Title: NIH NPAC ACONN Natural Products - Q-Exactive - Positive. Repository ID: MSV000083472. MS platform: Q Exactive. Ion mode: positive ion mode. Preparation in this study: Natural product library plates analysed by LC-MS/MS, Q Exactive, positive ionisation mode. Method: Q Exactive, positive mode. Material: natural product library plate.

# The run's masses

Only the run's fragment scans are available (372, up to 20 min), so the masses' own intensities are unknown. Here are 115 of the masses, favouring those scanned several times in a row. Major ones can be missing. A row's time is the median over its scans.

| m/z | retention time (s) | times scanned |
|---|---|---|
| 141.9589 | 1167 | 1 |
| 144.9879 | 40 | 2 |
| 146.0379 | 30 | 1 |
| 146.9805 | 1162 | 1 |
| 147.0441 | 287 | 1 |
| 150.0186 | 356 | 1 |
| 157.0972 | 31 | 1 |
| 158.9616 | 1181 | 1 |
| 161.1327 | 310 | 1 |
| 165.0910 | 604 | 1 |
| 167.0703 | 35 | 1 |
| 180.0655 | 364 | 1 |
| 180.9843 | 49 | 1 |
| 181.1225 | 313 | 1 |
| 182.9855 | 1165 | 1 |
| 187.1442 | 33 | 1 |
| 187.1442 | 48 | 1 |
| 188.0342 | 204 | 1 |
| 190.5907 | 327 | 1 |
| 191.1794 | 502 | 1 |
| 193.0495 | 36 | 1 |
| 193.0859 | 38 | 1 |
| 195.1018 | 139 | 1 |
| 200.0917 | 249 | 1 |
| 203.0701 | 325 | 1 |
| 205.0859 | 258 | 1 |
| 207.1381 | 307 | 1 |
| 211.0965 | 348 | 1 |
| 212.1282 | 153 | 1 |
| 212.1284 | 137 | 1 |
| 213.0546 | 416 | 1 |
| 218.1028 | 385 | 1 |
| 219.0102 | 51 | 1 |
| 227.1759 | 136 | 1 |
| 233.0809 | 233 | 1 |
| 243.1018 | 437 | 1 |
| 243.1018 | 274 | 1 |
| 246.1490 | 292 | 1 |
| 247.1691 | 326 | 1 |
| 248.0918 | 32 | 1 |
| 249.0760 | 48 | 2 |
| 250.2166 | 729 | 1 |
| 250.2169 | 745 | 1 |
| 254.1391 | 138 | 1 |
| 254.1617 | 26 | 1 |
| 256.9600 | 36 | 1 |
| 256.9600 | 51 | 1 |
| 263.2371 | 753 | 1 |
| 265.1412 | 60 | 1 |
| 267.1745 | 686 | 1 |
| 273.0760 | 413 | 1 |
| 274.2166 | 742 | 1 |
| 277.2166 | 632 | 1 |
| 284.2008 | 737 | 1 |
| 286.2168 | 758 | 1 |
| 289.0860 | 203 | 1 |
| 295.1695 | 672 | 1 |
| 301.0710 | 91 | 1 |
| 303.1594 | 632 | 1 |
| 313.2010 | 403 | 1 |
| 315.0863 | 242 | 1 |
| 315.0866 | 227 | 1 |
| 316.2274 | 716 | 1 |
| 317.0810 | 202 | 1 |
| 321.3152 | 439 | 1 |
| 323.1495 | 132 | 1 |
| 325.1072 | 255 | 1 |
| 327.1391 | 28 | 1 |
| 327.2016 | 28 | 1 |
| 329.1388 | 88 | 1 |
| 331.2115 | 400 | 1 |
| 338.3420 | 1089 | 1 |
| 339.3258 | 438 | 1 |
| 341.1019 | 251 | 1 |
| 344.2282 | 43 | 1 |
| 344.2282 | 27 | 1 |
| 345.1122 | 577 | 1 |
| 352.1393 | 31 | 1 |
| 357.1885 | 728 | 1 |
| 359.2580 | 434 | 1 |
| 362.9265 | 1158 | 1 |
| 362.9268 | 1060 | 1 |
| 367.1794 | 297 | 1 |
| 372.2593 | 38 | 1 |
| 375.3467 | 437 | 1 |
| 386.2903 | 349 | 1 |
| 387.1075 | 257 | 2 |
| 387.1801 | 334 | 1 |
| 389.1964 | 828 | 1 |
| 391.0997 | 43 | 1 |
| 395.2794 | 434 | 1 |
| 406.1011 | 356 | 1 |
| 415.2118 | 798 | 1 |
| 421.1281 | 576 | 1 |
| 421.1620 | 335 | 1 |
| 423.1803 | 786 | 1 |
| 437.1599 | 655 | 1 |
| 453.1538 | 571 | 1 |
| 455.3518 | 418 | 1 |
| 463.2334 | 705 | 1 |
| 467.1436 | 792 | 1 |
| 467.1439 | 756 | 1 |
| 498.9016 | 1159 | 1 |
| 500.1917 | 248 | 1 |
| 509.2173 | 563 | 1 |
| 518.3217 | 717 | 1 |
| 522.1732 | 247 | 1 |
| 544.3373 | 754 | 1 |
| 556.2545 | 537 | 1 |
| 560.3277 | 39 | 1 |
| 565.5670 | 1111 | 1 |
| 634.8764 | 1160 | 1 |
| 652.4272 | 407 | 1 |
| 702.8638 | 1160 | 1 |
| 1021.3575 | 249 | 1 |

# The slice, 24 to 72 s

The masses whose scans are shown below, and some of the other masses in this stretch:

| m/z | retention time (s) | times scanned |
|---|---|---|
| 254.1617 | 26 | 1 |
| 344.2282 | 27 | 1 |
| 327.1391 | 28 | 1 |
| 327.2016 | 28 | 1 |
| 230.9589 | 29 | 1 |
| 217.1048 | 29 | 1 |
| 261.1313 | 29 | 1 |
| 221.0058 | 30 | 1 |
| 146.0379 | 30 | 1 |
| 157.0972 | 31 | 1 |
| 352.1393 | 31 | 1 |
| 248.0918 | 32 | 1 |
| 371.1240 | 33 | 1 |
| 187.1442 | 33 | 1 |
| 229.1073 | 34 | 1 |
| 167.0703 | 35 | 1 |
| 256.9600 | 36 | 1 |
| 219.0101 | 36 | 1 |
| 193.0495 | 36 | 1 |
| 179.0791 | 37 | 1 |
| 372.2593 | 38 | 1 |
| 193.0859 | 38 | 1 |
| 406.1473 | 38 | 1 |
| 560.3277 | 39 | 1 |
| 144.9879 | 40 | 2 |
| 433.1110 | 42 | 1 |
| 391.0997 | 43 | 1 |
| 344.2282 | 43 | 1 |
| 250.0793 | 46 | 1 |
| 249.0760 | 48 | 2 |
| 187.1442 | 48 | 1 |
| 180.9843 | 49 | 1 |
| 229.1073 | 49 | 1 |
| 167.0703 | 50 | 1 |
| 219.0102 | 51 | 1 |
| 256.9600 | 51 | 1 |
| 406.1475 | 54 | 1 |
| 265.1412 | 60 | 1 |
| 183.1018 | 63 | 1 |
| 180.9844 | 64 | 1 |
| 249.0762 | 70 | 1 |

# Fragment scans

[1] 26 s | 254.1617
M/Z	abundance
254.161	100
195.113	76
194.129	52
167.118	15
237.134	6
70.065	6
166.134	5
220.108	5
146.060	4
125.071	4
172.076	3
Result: [M+H]+ of C11H19N5O2; a weak lead is Verpacamide A, NC(N)=NCCCC1NC(=O)C2CCCN2C1=O or something close to it. Confidence 0.59. Class: Carboxylic acids and derivatives.
Peak assignments: 70.065 C4H8N+; 125.071 C6H9N2O+; 146.060 C9H8NO+; 166.134 C9H16N3+; 167.118 C9H15N2O+; 194.129 C10H16N3O+; 195.113 C10H15N2O2+; 237.134 C11H17N4O2+; 254.161 C11H20N5O2+ (precursor)

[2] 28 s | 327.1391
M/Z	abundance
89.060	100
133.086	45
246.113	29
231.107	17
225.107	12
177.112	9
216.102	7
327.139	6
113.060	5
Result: Fragments with one fitting formula: 133.086 C6H13O3+, 89.060 C4H9O2+. Possible markers: 133.086 (polyethylene glycol unit), 89.060 (polyethylene glycol unit). Formula candidates: C13H28O5PS+, score 0.13.

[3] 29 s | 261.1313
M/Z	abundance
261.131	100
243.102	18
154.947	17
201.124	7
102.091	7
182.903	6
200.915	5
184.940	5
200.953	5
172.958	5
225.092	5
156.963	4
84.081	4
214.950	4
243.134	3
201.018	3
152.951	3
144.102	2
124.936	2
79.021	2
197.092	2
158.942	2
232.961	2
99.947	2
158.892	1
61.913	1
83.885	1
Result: Fragments with one fitting formula: 144.102 C7H14NO2+, 102.091 C5H12NO+, 84.081 C5H10N+. Possible markers: 84.081 (lysine or pipecolate immonium).

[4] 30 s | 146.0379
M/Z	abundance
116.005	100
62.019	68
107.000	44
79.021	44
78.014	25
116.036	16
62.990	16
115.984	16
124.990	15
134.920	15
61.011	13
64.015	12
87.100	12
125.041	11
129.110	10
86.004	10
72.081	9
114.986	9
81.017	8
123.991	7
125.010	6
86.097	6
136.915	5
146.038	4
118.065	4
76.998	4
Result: No confident match or formula.

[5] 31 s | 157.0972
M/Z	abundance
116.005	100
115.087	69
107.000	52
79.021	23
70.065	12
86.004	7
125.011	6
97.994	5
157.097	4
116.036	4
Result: Ion C7H13N2O2+, likely [M+H]+ of C7H12N2O2; structure open. Much of the strong signal is not assigned to this ion.

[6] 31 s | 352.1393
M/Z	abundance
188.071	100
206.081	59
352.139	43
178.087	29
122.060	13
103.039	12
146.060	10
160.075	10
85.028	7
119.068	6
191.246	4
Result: Best ion formula, uncertain: C17H22NO7+. Confidence 0.84.
Peak assignments: 85.028 C4H5O2+; 103.039 C4H7O3+; 122.060 C7H8NO+; 146.060 C9H8NO+; 160.075 C10H10NO+; 178.087 C10H12NO2+; 188.071 C11H10NO2+; 206.081 C11H12NO3+; 352.139 C17H22NO7+ (precursor)

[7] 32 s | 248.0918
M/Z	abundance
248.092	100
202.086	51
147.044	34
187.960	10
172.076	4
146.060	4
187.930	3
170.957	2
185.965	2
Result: Ion C13H14NO4+, likely [M+H]+ of C13H13NO4; structure open. Confidence 0.95.
Peak assignments: 146.060 C9H8NO+; 147.044 C9H7O2+; 172.076 C11H10NO+; 202.086 C12H12NO2+; 248.092 C13H14NO4+ (precursor)
Candidates for C13H13NO4 [M+H]+, with the chance of each: 2-(1,3-dioxoisoindol-2-yl)-3-methylbutanoic acid, CC(C)C(C(=O)O)N1C(=O)c2ccccc2C1=O 0.31; something else 0.69

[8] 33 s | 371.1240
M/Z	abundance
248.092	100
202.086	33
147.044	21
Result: Level 2: C19H19N2O6 | [M]+ | O=C(C=Cc1ccc(O)cc1)NC(CC[n+]1cccc(C(=O)O)c1)C(=O)O Stereochemistry is not determined.
Peak assignments: 147.044 C9H7O2+ coumaroyl acylium; 202.086 C12H12NO2+; 248.092 C13H14NO4+ from *CCC(NC(=O)C=Cc1ccc(O)cc1)C(=O)O

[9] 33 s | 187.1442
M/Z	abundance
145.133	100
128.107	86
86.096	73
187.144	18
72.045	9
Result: Level 2: N-(5-acetamidopentyl)acetamide | C9H18N2O2 | [M+H]+ | CC(=O)NCCCCCNC(C)=O.
Peak assignments: 72.045 C3H6NO+; 86.096 C5H12N+; 128.107 C7H14NO+ from *CCCCCNC(C)=O; 145.133 C7H17N2O+; 187.144 C9H19N2O2+ (precursor)

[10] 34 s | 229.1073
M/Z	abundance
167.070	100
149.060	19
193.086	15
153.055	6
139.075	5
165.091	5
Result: Ion C11H17O5+, likely [M+H]+ of C11H16O5; structure open. Confidence 0.99. Class: Pyrans.
Peak assignments: 139.075 C8H11O2+; 149.060 C9H9O2+; 153.055 C8H9O3+; 165.091 C10H13O2+; 167.070 C9H11O3+; 193.086 C11H13O3+
Candidates for C11H16O5 [M+H]+, with the chance of each: chlamydospordiol, COc1cc(=O)oc(C(C)C(C)O)c1CO 0.15; COc1cc(=O)oc(C)c1C(O)CC(C)O (in silico) 0.03; something else 0.82

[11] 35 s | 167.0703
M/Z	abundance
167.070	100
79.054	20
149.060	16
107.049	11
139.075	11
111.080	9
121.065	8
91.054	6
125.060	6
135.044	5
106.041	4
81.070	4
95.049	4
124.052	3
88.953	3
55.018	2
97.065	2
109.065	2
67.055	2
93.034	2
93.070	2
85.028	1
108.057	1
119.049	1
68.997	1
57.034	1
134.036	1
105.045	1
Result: The ion is C9H11O3+. Confidence 1.00.
Peak assignments: 55.018 C3H3O+; 57.034 C3H5O+; 67.055 C5H7+; 68.997 C3HO2+; 79.054 C6H7+; 81.070 C6H9+; 85.028 C4H5O2+; 91.054 C7H7+; 93.034 C6H5O+; 93.070 C7H9+; 95.049 C6H7O+; 97.065 C6H9O+; 106.041 C7H6O+•; 107.049 C7H7O+; 109.065 C7H9O+; 111.080 C7H11O+; 119.049 C8H7O+; 121.065 C8H9O+; 124.052 C7H8O2+•; 125.060 C7H9O2+; 135.044 C8H7O2+; 139.075 C8H11O2+; 149.060 C9H9O2+; 167.070 C9H11O3+ (precursor)

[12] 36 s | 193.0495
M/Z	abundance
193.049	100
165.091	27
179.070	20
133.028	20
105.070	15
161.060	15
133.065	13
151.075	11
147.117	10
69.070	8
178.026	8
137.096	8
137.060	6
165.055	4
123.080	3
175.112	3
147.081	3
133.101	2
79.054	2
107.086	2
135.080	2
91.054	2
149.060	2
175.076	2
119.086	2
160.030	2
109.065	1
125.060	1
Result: Best ion formula, uncertain: C10H9O4+.

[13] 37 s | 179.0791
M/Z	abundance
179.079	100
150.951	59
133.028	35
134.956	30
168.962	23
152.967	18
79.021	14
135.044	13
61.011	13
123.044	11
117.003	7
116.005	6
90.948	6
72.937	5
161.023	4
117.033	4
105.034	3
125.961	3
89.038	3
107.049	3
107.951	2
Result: Not annotated.

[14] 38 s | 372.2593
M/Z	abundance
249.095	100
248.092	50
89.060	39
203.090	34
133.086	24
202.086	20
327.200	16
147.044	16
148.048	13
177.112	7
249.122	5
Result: Fragments with one fitting formula: 133.086 C6H13O3+, 89.060 C4H9O2+. Possible markers: 133.086 (polyethylene glycol unit), 89.060 (polyethylene glycol unit).

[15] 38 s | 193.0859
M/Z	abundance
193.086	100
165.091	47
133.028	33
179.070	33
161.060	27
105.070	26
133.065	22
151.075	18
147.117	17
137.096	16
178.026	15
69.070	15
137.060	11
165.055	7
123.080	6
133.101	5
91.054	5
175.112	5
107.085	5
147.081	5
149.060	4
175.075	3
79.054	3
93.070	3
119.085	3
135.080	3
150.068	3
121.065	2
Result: The ion is C11H13O3+. Confidence 1.00.
Peak assignments: 69.070 C5H9+; 79.054 C6H7+; 91.054 C7H7+; 93.070 C7H9+; 105.070 C8H9+; 107.085 C8H11+; 119.085 C9H11+; 121.065 C8H9O+; 123.080 C8H11O+; 133.028 C8H5O2+; 133.065 C9H9O+; 135.080 C9H11O+; 137.060 C8H9O2+; 137.096 C9H13O+; 147.081 C10H11O+; 149.060 C9H9O2+; 151.075 C9H11O2+; 161.060 C10H9O2+; 165.055 C9H9O3+; 165.091 C10H13O2+; 175.075 C11H11O2+; 179.070 C10H11O3+; 193.086 C11H13O3+ (precursor)

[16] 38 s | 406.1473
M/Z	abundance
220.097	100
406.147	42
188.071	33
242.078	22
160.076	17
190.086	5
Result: Best ion formula, uncertain: C18H25NNaO8+. This ion alone may not settle the call. Confidence 0.60.
Peak assignments: 160.076 C10H10NO+; 188.071 C11H10NO2+; 190.086 C11H12NO2+; 220.097 C12H14NO3+; 242.078 C12H13NNaO3+; 406.147 C18H25NNaO8+ (precursor)

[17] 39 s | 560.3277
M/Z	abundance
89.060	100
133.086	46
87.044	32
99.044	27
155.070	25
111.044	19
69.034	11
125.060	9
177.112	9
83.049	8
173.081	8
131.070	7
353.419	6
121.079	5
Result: Ion C24H50NO13+, likely [M+NH4]+ of C24H46O13; structure open. Confidence 0.96.
Peak assignments: 69.034 C4H5O+; 83.049 C5H7O+; 87.044 C4H7O2+; 89.060 C4H9O2+; 99.044 C5H7O2+; 111.044 C6H7O2+; 125.060 C7H9O2+; 131.070 C6H11O3+; 133.086 C6H13O3+; 155.070 C8H11O3+; 173.081 C8H13O4+; 177.112 C8H17O4+

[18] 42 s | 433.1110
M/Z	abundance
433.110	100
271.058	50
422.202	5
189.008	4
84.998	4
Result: Ion C19H22NaO10+, likely [M+Na]+ of C19H22O10; structure open. Confidence 0.77.
Peak assignments: 271.058 C13H12NaO5+; 433.110 C19H22NaO10+ (precursor)
Candidates for C19H22O10 [M+Na]+, with the chance of each: aloenin, COc1cc(-c2c(C)cc(O)cc2OC2OC(CO)C(O)C(O)C2O)oc(=O)c1 0.12; Cc1c(CCC(=O)O)c(=O)oc2cc(OC3OC(CO)C(O)C(O)C3O)ccc12 0.04; COC(=O)C=C1C=C(OC2OC(CO)C(O)C(O)C2O)c2c(C)cc(O)cc2O1 0.03; something else 0.81

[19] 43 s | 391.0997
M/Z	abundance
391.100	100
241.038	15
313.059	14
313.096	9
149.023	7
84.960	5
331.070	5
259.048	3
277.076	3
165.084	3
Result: Best ion formula, uncertain: C17H20NaO9+. A better scan would help confirm this.

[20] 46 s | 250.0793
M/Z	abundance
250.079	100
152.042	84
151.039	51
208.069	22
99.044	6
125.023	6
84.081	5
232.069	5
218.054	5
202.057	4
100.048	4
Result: Neutral losses: C2H2O to 208.069. Fragments with one fitting formula: 125.023 C6H5O3+, 99.044 C5H7O2+, 84.081 C5H10N+.

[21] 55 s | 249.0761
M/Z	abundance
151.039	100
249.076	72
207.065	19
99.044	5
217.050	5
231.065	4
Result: Ion C13H13O5+, likely [M+H]+ of C13H12O5; structure open. Confidence 0.95.
Peak assignments: 99.044 C5H7O2+; 151.039 C8H7O3+; 207.065 C11H11O4+; 217.050 C12H9O4+; 231.065 C13H11O4+; 249.076 C13H13O5+ (precursor)
Candidates for C13H12O5 [M+H]+, with the chance of each: Aloenin aglycone, COc1cc(-c2c(C)cc(O)cc2O)oc(=O)c1 0.28; 6-(2,6-dimethoxyphenyl)-4-hydroxypyran-2-one, COc1cccc(OC)c1-c1cc(O)cc(=O)o1 0.05; something else 0.67

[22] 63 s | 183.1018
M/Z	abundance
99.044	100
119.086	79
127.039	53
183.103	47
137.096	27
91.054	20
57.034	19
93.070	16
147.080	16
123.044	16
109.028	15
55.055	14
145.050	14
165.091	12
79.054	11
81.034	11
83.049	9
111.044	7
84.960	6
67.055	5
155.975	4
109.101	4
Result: The ion is C10H15O3+. Confidence 0.99.
Peak assignments: 55.055 C4H7+; 57.034 C3H5O+; 67.055 C5H7+; 79.054 C6H7+; 81.034 C5H5O+; 83.049 C5H7O+; 91.054 C7H7+; 93.070 C7H9+; 99.044 C5H7O2+; 109.028 C6H5O2+; 109.101 C8H13+; 111.044 C6H7O2+; 119.086 C9H11+; 123.044 C7H7O2+; 127.039 C6H7O3+; 137.096 C9H13O+; 147.080 C10H11O+; 165.091 C10H13O2+; 183.103 C10H15O3+ (precursor)

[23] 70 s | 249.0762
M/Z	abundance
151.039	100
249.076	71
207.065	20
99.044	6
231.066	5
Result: Ion C13H13O5+, likely [M+H]+ of C13H12O5; structure open. Confidence 0.95.
Peak assignments: 99.044 C5H7O2+; 151.039 C8H7O3+; 207.065 C11H11O4+; 231.066 C13H11O4+; 249.076 C13H13O5+ (precursor)
Candidates for C13H12O5 [M+H]+, with the chance of each: Aloenin aglycone, COc1cc(-c2c(C)cc(O)cc2O)oc(=O)c1 0.28; 6-(2,6-dimethoxyphenyl)-4-hydroxypyran-2-one, COc1cccc(OC)c1-c1cc(O)cc(=O)o1 0.05; something else 0.67

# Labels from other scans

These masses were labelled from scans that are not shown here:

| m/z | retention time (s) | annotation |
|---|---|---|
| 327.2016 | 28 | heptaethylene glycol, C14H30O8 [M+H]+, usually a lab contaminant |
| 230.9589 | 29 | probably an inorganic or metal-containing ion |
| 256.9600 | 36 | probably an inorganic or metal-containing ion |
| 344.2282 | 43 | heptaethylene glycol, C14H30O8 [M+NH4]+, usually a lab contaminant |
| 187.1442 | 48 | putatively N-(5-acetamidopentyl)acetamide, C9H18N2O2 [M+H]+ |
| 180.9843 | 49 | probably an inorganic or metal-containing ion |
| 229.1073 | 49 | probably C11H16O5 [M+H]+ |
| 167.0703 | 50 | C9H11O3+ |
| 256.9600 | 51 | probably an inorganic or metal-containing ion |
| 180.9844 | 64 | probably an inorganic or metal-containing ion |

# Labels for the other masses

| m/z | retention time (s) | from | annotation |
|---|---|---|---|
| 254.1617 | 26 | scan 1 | tentatively Verpacamide A or an isomer, C11H19N5O2 [M+H]+ |
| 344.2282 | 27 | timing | probably [M+NH4]+ of the molecule that gives 327.2016 (heptaethylene glycol), usually a lab contaminant |
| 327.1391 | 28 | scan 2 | unknown |
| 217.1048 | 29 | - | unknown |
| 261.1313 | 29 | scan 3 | unknown |
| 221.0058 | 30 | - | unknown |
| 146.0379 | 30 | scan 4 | unknown |
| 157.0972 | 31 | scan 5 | probably C7H12N2O2 [M+H]+ (the spectrum may be mixed) |
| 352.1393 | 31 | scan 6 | tentatively C17H22NO7+ |
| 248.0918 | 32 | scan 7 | probably C13H13NO4 [M+H]+ |
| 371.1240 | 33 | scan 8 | putatively O=C(C=Cc1ccc(O)cc1)NC(CC[n+]1cccc(C(=O)O)c1)C(=O)O, C19H19N2O6 [M]+ |
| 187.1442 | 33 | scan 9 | putatively N-(5-acetamidopentyl)acetamide, C9H18N2O2 [M+H]+ |
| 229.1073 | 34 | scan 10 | probably C11H16O5 [M+H]+ |
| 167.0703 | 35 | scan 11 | C9H11O3+ |
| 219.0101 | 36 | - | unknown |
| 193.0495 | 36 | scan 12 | tentatively C10H9O4+ |
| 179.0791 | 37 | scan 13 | unknown |
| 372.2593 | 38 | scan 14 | unknown |
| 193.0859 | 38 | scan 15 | C11H13O3+ |
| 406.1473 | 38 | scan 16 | tentatively C18H25NNaO8+ |
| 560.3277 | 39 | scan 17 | probably C24H46O13 [M+NH4]+ |
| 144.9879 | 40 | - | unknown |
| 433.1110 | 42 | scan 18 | probably C19H22O10 [M+Na]+ |
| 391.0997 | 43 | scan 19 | tentatively C17H20NaO9+ |
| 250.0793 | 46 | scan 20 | unknown |
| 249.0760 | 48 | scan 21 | probably C13H12O5 [M+H]+ |
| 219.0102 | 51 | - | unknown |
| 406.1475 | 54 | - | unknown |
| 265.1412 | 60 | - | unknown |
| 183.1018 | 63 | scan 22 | C10H15O3+ |
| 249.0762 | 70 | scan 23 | probably C13H12O5 [M+H]+ |

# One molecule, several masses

- At 28 s, 2 masses probably come from one molecule, heptaethylene glycol (C14H30O8), usually a lab contaminant: 327.2016 [M+H]+ and 344.2282 [M+NH4]+.